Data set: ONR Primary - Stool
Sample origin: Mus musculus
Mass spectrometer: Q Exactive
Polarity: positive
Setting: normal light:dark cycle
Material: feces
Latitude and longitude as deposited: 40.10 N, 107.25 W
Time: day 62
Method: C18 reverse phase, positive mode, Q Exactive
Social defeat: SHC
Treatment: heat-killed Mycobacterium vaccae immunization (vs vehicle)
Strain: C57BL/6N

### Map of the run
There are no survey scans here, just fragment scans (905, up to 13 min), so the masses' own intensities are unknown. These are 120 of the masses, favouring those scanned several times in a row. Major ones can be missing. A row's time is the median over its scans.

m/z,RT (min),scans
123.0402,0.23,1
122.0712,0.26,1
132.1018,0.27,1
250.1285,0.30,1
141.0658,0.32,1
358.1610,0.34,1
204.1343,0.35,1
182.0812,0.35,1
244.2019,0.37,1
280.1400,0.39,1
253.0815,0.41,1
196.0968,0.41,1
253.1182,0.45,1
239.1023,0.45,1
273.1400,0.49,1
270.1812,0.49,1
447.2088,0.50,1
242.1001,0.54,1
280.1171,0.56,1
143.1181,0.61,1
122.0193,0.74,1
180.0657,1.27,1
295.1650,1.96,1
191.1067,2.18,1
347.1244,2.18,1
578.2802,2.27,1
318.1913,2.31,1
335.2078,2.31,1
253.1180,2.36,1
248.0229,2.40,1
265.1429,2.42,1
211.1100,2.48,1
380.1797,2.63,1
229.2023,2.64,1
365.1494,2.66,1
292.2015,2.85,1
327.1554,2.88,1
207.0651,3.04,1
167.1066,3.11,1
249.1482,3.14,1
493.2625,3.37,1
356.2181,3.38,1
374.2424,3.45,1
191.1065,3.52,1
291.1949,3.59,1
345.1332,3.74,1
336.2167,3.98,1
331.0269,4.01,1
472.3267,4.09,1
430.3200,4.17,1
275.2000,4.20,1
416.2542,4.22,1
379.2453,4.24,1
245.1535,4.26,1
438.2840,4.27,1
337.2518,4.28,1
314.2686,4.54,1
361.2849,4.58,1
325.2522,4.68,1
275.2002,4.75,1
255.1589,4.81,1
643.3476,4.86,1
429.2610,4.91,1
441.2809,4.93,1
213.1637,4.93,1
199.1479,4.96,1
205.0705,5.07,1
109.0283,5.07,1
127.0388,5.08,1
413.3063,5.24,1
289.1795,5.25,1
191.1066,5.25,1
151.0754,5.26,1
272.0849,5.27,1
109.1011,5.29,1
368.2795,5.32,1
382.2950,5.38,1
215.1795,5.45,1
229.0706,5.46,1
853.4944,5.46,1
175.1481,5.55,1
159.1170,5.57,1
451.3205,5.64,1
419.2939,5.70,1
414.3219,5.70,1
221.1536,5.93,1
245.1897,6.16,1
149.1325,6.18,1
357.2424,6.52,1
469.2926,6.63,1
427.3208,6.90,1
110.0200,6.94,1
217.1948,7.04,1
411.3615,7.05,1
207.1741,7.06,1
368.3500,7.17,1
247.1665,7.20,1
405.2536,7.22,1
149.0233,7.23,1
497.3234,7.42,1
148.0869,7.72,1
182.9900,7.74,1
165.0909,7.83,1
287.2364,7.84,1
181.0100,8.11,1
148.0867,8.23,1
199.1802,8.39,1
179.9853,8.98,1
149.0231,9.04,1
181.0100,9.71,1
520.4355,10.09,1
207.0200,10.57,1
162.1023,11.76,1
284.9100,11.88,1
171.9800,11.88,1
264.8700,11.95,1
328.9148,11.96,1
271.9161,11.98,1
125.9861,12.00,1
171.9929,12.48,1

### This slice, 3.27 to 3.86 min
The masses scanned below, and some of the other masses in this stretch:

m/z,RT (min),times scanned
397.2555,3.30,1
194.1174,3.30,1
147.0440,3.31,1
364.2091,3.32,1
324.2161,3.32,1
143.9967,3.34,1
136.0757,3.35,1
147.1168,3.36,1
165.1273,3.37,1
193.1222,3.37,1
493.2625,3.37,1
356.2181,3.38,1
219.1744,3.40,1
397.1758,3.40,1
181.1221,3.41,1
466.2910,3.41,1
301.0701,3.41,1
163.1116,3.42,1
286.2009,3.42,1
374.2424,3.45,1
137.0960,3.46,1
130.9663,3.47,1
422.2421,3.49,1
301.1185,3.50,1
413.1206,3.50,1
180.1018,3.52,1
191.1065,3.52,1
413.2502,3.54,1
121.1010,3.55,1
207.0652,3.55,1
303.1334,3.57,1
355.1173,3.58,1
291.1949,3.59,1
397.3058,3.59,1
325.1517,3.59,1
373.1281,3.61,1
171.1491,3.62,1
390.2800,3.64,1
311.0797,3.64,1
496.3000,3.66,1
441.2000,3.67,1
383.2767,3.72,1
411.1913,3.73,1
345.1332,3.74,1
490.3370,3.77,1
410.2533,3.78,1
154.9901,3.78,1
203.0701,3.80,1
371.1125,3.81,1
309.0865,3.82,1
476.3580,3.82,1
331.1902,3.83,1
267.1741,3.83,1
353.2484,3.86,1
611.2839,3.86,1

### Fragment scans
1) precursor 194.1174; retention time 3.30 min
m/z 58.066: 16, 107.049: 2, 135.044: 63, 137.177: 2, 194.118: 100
Mass differences fit C3H9N to 135.044. Tentatively (4-carboxyphenyl)methyl-trimethylazanium, C[N+](C)(C)Cc1ccc(C(=O)O)cc1 (C11H16NO2, [M]+). Confidence 0.58.
Structure candidates for C11H16NO2 [M]+, most likely first:
(4-carboxyphenyl)methyl-trimethylazanium, C[N+](C)(C)Cc1ccc(C(=O)O)cc1: 0.58
(3-carboxyphenyl)methyl-trimethylazanium, C[N+](C)(C)Cc1cccc(C(=O)O)c1: 0.06
none of these: 0.36

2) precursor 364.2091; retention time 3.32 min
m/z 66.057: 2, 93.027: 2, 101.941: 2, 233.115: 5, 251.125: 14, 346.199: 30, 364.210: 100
Mass differences fit H2O to 346.199. C18H31NNaO5+; most likely C18H31NO5 as [M+Na]+. No structure assigned. Confidence 0.79.

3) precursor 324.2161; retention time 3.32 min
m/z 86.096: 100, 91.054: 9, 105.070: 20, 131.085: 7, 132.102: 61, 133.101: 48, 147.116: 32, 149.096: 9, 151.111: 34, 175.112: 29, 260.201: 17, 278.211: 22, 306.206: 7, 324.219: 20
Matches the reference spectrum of JA-L-Ile. Formula C18H29NO4, ion [M+H]+, structure CCC=CCC1C(=O)CCC1CC(=O)NC(C(=O)O)C(C)CC. A positional isomer or stereoisomer could give the same spectrum. (Organic acids and derivatives / Carboxylic acids and derivatives)

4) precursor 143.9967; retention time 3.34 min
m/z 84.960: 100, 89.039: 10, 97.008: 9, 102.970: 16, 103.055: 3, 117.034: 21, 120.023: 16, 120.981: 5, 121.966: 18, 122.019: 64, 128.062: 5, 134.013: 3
Reads as inorganic or metal-containing ion. This scan alone may not settle the call. Confidence 0.78.

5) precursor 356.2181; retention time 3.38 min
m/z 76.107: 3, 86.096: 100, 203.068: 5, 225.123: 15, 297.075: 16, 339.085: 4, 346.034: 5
Ion formula probably C17H30N3O5+. Confidence 0.66.

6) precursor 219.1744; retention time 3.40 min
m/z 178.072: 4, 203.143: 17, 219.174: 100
Ion formula C15H23O+; adduct and structure open. This scan alone may not settle the call. Confidence 0.97.
Structure candidates for C15H24O2 [M+H-H2O]+, most likely first:
3,5-Di-tert-butyl-4-hydroxybenzyl alcohol, CC(C)(C)c1cc(CO)cc(C(C)(C)C)c1O: 0.14
Geranyl tiglate, CC=C(C)C(=O)OCC=C(C)CCC=C(C)C: 0.05
none of these: 0.81

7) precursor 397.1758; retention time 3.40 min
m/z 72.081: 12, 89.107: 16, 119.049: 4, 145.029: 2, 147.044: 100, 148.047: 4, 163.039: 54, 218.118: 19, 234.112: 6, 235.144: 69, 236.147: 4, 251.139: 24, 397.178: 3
[M+H]+ of C22H24N2O5, probably O=C(C=Cc1ccc(O)cc1)NCCCCNC(=O)C=Cc1ccc(O)c(O)c1. Confidence 0.75. Likely class: Cinnamic acids and derivatives.
Structure candidates for C22H24N2O5 [M+H]+, most likely first:
O=C(C=Cc1ccc(O)cc1)NCCCCNC(=O)C=Cc1ccc(O)c(O)c1: 0.75
none of these: 0.25

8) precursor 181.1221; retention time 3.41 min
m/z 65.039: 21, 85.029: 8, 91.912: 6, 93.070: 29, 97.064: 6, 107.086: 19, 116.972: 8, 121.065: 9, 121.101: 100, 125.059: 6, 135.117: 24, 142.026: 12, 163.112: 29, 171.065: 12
Mass differences fit H2O to 163.112, CH2O2 to 135.117, C2H4O2 to 121.101. C11H17O2+; most likely C11H16O2 as [M+H]+. No structure assigned. Confidence 0.84.

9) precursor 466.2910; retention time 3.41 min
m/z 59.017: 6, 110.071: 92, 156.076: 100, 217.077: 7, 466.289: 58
Ion formula probably C24H40N3O6+. Confidence 0.78. Likely class: Carboxylic acids and derivatives. This scan alone may not settle the call.

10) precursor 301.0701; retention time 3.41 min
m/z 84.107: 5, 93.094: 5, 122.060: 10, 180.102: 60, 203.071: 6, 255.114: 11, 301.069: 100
Ion formula C16H13O6+; adduct and structure open. This scan alone may not settle the call.

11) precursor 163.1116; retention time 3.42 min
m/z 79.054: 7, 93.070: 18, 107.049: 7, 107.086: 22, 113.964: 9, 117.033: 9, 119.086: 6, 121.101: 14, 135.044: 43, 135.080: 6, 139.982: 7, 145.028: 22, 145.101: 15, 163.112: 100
Mass differences fit H2O to 145.101, C2H4 to 135.080, C2H2O to 121.101, C4H8 to 107.049. Ion formula C11H15O+; adduct and structure open. Confidence 0.97.

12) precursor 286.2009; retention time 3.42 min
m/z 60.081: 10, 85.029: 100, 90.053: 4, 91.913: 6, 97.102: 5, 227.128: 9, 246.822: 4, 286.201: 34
acylcarnitine; CAR 8:1; C15H27NO4; [M+H]+.

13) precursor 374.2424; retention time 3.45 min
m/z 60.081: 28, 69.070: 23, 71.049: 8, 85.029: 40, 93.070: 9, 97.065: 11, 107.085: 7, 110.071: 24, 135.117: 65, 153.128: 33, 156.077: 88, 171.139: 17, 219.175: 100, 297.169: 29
C21H32N3O3+; most likely C21H31N3O3 as [M+H]+. No structure assigned. Confidence 0.86. Likely class: Carboxylic acids and derivatives. This scan alone may not settle the call.
Structure candidates for C21H31N3O3 [M+H]+, most likely first:
CC(C)(C)c1cc(CNC(Cc2cnc[nH]2)C(=O)O)cc(C(C)(C)C)c1O (in silico): 0.16
none of these: 0.84

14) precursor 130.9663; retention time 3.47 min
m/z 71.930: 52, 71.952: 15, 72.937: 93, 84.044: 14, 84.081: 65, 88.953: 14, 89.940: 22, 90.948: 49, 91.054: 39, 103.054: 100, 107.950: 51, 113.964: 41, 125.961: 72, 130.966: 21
Reads as inorganic or metal-containing ion. Confidence 0.80.

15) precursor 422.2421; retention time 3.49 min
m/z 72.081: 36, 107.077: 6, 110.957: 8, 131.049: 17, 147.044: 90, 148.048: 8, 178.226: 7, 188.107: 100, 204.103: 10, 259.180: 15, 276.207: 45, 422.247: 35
C25H32N3O3+; most likely C25H31N3O3 as [M+H]+. No structure assigned. Confidence 0.95.

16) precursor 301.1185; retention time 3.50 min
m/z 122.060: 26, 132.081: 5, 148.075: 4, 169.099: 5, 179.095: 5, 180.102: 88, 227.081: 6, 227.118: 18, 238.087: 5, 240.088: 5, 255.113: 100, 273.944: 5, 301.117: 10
C16H17N2O4+; most likely C16H16N2O4 as [M+H]+. No structure assigned. Confidence 0.84.

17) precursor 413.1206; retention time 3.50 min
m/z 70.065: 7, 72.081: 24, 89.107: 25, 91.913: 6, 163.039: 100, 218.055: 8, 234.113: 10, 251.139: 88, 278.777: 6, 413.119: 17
Ion formula probably C20H22NaO8+. This scan alone may not settle the call.

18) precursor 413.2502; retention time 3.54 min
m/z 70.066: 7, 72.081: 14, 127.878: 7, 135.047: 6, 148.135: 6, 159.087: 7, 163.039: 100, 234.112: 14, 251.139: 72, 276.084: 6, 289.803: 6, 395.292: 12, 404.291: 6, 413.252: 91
By mass alone: 72.081 C4H10N+, 70.066 C4H8N+.

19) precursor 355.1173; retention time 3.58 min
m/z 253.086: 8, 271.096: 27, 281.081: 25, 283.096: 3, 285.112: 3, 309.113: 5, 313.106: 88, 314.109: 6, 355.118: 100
Ion formula C20H19O6+; adduct and structure open. Confidence 1.00.

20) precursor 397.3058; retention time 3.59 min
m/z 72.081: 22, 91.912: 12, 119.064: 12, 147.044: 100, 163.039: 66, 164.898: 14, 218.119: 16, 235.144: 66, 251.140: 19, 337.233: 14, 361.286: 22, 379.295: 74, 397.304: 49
Mass differences fit H2O to 379.295, 2 H2O to 361.286. C22H41N2O4+; most likely C22H40N2O4 as [M+H]+. No structure assigned. Confidence 0.81.
Structure candidates for C22H40N2O4 [M+H]+, most likely first:
CCCCCC(O)C=CC1C(O)CC(=O)C1CCCCC(=O)NCCCCN (in silico): 0.13
none of these: 0.87

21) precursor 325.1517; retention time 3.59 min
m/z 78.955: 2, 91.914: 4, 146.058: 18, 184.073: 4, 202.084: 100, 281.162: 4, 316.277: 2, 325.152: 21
C17H22N2NaO3+; most likely C17H22N2O3 as [M+Na]+. No structure assigned. Confidence 0.73.

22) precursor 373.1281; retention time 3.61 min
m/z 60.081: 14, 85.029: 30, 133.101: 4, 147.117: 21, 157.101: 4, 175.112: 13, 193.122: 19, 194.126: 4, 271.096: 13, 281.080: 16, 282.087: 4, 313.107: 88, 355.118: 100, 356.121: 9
Ion formula C20H21O7+; adduct and structure open. Confidence 0.90.

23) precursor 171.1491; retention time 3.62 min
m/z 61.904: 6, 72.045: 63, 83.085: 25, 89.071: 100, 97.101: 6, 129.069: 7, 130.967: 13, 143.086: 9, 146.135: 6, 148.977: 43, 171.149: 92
Tentatively 3-Cyclohexyl-1,1-dimethylurea, CN(C)C(=O)NC1CCCCC1 (C9H18N2O, [M+H]+). Confidence 0.55.
Structure candidates for C9H18N2O [M+H]+, most likely first:
3-Cyclohexyl-1,1-dimethylurea, CN(C)C(=O)NC1CCCCC1: 0.55
none of these: 0.45

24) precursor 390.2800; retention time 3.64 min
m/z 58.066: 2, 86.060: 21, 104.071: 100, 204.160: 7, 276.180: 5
By mass alone: 104.071 C4H10NO2+, 86.060 C4H8NO+.

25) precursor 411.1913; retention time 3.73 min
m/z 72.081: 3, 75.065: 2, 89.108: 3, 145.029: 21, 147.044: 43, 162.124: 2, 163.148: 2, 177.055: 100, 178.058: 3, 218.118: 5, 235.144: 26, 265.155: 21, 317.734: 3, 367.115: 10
Tentatively COc1cc(C=CC(=O)NCCCCNC(=O)C=Cc2ccc(O)cc2)ccc1O (C23H26N2O5, [M+H]+). Confidence 0.52. Likely class: Cinnamic acids and derivatives.
Structure candidates for C23H26N2O5 [M+H]+, most likely first:
COc1cc(C=CC(=O)NCCCCNC(=O)C=Cc2ccc(O)cc2)ccc1O: 0.52
Coumaroyl feruloylputrescine, COc1cc(C=CC(=O)N(CCCCN)C(=O)C=Cc2ccc(O)cc2)ccc1O: 0.06
none of these: 0.42

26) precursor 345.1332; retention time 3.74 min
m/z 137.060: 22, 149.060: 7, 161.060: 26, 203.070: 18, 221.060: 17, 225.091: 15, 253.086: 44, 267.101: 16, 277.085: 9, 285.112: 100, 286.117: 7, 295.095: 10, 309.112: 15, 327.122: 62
C19H21O6+; most likely C19H20O6 as [M+H]+. No structure assigned. Confidence 0.76.

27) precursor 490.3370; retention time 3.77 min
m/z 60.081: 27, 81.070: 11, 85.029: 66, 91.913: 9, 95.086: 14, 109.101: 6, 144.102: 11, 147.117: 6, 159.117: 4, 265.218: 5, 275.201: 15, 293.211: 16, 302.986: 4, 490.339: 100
Tentatively the lipid CAR 18:1;O4 (C25H47NO8, [M+H]+). Confidence 0.85.

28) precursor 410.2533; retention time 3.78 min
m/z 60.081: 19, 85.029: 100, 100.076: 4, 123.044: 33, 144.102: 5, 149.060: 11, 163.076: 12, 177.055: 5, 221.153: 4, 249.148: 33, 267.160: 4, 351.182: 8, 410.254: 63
Fragments are those of a acylcarnitine. Mass fits CAR 15:4;O2, C22H35NO6, as [M+H]+. Only the carbons, unsaturation and extra oxygens of the chain are known.

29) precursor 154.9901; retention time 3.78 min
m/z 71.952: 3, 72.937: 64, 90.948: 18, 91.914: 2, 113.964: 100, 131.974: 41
Reads as inorganic or metal-containing ion. Confidence 0.80.

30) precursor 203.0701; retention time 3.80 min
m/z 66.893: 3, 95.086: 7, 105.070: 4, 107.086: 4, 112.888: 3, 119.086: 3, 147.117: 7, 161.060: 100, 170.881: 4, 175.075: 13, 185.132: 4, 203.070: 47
Ion formula C12H11O3+; adduct and structure open. Confidence 0.99.

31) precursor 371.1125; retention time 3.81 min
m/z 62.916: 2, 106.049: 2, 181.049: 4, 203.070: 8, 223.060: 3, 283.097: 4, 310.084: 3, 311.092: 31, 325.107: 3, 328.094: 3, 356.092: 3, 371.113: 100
Ion formula C20H19O7+; adduct and structure open. Confidence 0.99.

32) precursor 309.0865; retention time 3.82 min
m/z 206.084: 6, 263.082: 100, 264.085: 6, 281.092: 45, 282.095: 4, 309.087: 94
Mass differences fit CO to 281.092, CH2O2 to 263.082. [M+H]+ of C17H12N2O4, probably Flazin, O=C(O)c1cc2c([nH]c3ccccc32)c(-c2ccc(CO)o2)n1. Confidence 0.75.
Structure candidates for C17H12N2O4 [M+H]+, most likely first:
Flazin, O=C(O)c1cc2c([nH]c3ccccc32)c(-c2ccc(CO)o2)n1: 0.75
none of these: 0.25

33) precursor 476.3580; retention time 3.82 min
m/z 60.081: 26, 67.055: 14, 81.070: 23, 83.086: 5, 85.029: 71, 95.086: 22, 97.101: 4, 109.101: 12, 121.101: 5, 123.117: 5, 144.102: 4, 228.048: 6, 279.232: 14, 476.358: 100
Tentatively the lipid CAR 18:0;O3 (C25H49NO7, [M+H]+). Confidence 0.80.

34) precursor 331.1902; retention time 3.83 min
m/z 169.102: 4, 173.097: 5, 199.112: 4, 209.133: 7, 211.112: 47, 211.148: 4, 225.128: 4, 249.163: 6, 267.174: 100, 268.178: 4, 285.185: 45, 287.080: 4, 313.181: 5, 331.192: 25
Mass differences fit CH2O2 to 285.185, CH2O2 + H2O to 267.174. [M+H]+ of C20H26O4; a weak lead is 15-Hydroxy-7-oxodehydroabietic acid, CC(C)(O)c1ccc2c(c1)C(=O)CC1C(C)(C(=O)O)CCCC21C or something close to it. Confidence 0.65. Likely class: Prenol lipids.
Structure candidates for C20H26O4 [M+H]+, most likely first:
15-Hydroxy-7-oxodehydroabietic acid, CC(C)(O)c1ccc2c(c1)C(=O)CC1C(C)(C(=O)O)CCCC21C: 0.24
C=C(CO)c1ccc2c(c1)C(O)CC1C(C)(C(=O)O)CCCC21C: 0.12
none of these: 0.64

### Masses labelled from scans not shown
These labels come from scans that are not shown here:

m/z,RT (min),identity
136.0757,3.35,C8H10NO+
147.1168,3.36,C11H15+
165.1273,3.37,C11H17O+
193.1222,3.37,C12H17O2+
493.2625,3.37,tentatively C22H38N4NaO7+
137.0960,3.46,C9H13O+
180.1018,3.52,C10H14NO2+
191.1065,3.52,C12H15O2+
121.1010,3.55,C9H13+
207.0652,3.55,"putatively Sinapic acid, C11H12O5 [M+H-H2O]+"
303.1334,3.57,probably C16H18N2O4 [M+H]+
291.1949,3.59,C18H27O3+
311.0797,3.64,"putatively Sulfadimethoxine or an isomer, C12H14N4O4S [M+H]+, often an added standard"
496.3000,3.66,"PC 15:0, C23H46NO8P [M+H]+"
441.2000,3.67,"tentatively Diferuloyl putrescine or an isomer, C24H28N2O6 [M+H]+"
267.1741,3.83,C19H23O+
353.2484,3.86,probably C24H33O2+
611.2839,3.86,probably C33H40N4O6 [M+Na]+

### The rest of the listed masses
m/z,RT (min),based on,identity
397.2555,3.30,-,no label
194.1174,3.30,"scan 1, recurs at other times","tentatively (4-carboxyphenyl)methyl-trimethylazanium, C11H16NO2 [M]+, usually a lab contaminant (perhaps background, or a peak's tail)"
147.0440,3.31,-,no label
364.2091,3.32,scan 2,probably C18H31NO5 [M+Na]+
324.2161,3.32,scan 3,"putatively JA-L-Ile or an isomer, C18H29NO4 [M+H]+"
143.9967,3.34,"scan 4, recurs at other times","probably an inorganic or metal-containing ion (perhaps background, or a peak's tail)"
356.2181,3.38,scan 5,tentatively C17H30N3O5+
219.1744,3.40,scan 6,probably C15H23O+
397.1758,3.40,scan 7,"likely O=C(C=Cc1ccc(O)cc1)NCCCCNC(=O)C=Cc1ccc(O)c(O)c1, C22H24N2O5 [M+H]+"
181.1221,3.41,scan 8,probably C11H16O2 [M+H]+
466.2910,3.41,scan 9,tentatively C24H40N3O6+
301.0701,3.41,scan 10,probably C16H13O6+
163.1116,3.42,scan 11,C11H15O+
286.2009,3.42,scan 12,"CAR 8:1, C15H27NO4 [M+H]+"
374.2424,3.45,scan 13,probably C21H31N3O3 [M+H]+
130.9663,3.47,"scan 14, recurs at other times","probably an inorganic or metal-containing ion (perhaps background, or a peak's tail)"
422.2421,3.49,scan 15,probably C25H31N3O3 [M+H]+
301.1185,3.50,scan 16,probably C16H16N2O4 [M+H]+
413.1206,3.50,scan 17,tentatively C20H22NaO8+
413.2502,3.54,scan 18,no label
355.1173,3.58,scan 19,C20H19O6+
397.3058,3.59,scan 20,probably C22H40N2O4 [M+H]+
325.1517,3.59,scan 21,probably C17H22N2O3 [M+Na]+
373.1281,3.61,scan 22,C20H21O7+
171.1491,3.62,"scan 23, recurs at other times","tentatively 3-Cyclohexyl-1,1-dimethylurea, C9H18N2O [M+H]+ (perhaps background, or a peak's tail)"
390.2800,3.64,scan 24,no label
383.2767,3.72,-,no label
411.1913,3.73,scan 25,"tentatively COc1cc(C=CC(=O)NCCCCNC(=O)C=Cc2ccc(O)cc2)ccc1O, C23H26N2O5 [M+H]+"
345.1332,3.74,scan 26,probably C19H20O6 [M+H]+
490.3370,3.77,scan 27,"tentatively CAR 18:1;O4, C25H47NO8 [M+H]+"
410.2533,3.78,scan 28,"CAR 15:4;O2, C22H35NO6 [M+H]+"
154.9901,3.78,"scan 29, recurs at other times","probably an inorganic or metal-containing ion (perhaps background, or a peak's tail)"
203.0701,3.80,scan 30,C12H11O3+
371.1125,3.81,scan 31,C20H19O7+
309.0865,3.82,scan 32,"likely Flazin, C17H12N2O4 [M+H]+"
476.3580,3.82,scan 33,"tentatively CAR 18:0;O3, C25H49NO7 [M+H]+"
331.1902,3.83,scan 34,"tentatively 15-Hydroxy-7-oxodehydroabietic acid or an isomer, C20H26O4 [M+H]+"